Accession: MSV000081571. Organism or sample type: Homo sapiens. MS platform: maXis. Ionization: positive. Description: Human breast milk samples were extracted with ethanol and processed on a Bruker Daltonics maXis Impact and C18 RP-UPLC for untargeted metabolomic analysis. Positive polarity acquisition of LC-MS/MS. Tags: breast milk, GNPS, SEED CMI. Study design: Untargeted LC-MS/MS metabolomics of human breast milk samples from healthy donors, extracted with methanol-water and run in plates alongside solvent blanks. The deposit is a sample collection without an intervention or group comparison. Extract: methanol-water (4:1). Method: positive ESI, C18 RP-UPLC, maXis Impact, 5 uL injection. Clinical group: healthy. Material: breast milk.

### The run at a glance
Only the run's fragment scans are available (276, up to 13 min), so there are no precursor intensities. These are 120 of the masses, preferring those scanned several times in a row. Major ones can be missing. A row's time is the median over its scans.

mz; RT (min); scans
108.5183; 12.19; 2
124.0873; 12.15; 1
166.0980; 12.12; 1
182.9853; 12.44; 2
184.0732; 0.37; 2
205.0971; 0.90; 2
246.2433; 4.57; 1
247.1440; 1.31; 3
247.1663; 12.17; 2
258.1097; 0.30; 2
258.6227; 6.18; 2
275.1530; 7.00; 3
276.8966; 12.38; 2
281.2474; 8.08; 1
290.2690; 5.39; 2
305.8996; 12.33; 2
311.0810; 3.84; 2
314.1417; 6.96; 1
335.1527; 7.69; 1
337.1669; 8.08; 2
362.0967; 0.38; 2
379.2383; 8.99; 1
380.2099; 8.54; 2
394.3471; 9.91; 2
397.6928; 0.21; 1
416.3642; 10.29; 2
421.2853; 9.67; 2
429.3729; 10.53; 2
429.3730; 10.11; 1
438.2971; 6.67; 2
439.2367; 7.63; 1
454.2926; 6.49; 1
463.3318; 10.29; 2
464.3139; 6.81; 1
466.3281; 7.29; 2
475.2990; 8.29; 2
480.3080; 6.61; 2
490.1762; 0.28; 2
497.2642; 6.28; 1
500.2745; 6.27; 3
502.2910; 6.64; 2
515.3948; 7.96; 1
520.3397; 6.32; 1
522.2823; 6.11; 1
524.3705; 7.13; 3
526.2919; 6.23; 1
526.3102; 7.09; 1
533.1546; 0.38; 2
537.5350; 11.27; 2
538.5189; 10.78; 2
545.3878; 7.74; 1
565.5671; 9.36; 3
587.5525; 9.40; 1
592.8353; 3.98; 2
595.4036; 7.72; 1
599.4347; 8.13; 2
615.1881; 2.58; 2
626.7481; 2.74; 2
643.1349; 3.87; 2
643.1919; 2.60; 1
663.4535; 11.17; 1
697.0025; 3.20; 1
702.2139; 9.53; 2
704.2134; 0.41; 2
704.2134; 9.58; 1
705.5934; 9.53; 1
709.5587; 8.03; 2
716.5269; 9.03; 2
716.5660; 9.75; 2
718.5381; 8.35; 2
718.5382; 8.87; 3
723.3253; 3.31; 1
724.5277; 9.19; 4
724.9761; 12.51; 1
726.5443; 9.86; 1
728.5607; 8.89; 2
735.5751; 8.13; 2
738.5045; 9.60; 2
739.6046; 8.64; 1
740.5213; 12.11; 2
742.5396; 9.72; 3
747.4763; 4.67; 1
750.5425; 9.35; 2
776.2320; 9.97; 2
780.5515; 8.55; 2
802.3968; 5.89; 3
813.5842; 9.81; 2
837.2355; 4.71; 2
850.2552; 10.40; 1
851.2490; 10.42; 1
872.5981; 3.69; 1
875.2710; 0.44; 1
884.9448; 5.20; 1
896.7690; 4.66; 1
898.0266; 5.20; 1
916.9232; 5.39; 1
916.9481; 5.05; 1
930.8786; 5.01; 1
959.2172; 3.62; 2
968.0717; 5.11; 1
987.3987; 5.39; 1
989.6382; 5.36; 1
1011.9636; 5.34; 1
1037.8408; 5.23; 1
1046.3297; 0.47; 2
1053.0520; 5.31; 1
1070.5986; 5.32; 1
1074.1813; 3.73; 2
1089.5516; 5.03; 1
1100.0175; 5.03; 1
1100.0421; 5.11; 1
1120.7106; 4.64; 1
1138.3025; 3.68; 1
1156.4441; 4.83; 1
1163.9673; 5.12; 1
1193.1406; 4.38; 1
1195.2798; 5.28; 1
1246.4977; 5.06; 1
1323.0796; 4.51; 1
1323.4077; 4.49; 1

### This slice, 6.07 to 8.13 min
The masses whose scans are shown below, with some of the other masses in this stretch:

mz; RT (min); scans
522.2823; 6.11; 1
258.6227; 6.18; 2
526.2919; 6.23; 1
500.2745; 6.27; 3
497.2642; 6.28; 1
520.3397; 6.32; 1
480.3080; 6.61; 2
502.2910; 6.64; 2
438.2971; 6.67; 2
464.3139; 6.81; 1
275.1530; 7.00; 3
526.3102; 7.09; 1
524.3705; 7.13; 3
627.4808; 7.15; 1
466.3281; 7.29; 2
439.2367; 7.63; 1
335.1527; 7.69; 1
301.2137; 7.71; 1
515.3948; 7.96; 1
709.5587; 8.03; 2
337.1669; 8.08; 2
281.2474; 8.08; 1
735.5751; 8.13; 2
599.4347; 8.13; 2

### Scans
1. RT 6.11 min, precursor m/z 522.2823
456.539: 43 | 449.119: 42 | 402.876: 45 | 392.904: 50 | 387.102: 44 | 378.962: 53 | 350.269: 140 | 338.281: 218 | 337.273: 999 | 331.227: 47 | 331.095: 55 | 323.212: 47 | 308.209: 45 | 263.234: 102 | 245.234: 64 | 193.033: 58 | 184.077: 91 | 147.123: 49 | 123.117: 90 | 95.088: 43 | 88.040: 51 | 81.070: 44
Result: A weak lead: LPS 18:2, C24H44NO9P, [M+H]+. Confidence 0.54.
Assigned peaks: m/z 81.070 C6H9+; m/z 88.040 C3H6NO2+; m/z 123.117 C9H15+; m/z 184.077 C12H10NO+; m/z 331.227 C21H31O3+; m/z 337.273 C21H37O3+; m/z 338.281 C17H41NO3P+; m/z 350.269 C21H36NO3+

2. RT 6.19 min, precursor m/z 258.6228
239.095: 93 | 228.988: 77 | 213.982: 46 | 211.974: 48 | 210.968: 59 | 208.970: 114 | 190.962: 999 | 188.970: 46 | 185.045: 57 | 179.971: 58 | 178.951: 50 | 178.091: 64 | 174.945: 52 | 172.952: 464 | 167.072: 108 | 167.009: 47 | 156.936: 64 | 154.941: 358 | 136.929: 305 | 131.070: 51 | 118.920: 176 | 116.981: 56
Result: Likely inorganic or metal-containing ion. Confidence 0.80.

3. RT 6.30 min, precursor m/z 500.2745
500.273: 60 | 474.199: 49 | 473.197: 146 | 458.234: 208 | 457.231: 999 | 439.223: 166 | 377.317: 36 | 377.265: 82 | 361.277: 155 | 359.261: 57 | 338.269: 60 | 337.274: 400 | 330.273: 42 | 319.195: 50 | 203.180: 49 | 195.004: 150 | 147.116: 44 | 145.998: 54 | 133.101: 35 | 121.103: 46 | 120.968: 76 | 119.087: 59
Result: Likely the lipid LPE 18:2 (C23H44NO7P, [M+Na]+). Confidence 0.75.
Assigned peaks: m/z 120.968 C2H2O4P+; m/z 145.998 C2H6NNaO3P+; m/z 195.004 C3H9NaO6P+; m/z 203.180 C15H23+; m/z 337.274 C21H37O3+; m/z 338.269 C20H36NO3+; m/z 377.265 C21H38NaO4+; m/z 439.223 C21H37NaO6P+; m/z 457.231 C21H39NaO7P+; m/z 500.273 precursor

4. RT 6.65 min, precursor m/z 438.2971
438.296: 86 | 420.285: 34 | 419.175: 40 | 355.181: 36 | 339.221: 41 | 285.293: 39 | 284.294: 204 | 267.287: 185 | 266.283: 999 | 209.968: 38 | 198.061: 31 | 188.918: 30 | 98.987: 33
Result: Likely the lipid LPE O-16:1 (C21H44NO6P, [M+H]+). This scan alone may not settle the call. Confidence 0.71.
Assigned peaks: m/z 266.283 C18H36N+; m/z 284.294 C18H38NO+; m/z 438.296 precursor

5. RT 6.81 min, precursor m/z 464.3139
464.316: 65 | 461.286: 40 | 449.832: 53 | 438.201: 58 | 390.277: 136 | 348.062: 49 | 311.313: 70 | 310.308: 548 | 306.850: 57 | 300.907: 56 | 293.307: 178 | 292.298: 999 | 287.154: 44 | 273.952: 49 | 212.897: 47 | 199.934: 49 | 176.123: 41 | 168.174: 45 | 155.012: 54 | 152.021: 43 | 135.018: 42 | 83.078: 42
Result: Likely the lipid LPE O-18:2 (C23H46NO6P, [M+H]+). This scan alone may not settle the call. Confidence 0.71.
Assigned peaks: m/z 168.174 C11H22N+; m/z 292.298 C20H38N+; m/z 390.277 C20H41NO4P+; m/z 464.316 precursor

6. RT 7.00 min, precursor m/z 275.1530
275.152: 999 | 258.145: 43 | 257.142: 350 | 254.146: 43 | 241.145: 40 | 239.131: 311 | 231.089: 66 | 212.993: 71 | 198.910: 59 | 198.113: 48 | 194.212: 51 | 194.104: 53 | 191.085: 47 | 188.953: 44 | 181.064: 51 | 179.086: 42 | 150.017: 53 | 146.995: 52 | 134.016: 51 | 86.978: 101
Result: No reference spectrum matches. No formula scored well. Mass differences fit H2O to 257.142, 2 H2O to 239.131.

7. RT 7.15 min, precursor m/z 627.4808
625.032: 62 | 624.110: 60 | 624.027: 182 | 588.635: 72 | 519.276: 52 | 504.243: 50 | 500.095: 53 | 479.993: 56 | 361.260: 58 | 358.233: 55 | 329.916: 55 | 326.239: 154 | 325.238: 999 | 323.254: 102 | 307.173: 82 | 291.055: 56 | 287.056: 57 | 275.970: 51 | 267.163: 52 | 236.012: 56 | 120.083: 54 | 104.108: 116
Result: Ion formula C34H68NaO8+; adduct and structure open. This scan alone may not settle the call. Confidence 0.92.
Assigned peaks: m/z 325.238 C19H33O4+; m/z 361.260 C19H37O6+

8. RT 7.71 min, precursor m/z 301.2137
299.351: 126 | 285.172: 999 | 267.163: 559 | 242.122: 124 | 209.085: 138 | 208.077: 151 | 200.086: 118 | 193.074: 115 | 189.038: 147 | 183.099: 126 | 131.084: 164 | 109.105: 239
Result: Tentative composition C18H30NaO2+. This scan alone may not settle the call. Much of the strong signal is not assigned to this ion.

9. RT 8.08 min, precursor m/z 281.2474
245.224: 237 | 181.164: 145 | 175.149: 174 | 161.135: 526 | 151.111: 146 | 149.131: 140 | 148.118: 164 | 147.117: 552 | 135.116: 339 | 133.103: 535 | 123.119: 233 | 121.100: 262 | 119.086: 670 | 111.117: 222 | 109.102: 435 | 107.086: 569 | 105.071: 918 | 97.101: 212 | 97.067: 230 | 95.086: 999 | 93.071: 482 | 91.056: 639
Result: Ion formula C18H33O2+; adduct and structure open. This scan alone may not settle the call.

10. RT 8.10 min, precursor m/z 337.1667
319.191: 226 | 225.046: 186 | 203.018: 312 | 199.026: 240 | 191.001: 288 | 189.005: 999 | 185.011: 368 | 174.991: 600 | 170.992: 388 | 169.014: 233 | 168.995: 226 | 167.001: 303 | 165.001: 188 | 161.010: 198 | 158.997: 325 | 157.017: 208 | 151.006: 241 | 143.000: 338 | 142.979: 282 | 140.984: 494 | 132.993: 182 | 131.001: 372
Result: Likely metal adduct ion. Confidence 0.71.

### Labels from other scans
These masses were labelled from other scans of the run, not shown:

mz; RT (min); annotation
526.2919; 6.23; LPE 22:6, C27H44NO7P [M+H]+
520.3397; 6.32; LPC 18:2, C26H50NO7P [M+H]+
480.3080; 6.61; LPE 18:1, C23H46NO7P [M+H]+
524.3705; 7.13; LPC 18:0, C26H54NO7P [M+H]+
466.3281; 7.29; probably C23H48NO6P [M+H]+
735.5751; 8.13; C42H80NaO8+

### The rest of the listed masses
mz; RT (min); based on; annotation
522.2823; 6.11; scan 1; tentatively LPS 18:2, C24H44NO9P [M+H]+
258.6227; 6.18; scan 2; probably an inorganic or metal-containing ion
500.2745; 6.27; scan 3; likely LPE 18:2, C23H44NO7P [M+Na]+
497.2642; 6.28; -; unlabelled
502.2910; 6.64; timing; probably [M+Na]+ of the molecule that gives 480.3080 (LPE 18:1)
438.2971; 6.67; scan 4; likely LPE O-16:1, C21H44NO6P [M+H]+
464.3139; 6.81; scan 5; likely LPE O-18:2, C23H46NO6P [M+H]+
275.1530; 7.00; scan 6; unlabelled
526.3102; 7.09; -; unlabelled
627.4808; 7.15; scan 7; probably C34H68NaO8+
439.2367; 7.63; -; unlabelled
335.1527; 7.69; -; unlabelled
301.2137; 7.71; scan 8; tentatively C18H30NaO2+ (the spectrum may be mixed)
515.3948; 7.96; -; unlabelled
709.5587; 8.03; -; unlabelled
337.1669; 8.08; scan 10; probably a metal adduct ion
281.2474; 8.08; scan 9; probably C18H33O2+
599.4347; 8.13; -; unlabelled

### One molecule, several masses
- At 6.61 min, 2 masses probably come from one molecule, LPE 18:1 (C23H46NO7P): 480.3080 [M+H]+ and 502.2910 [M+Na]+.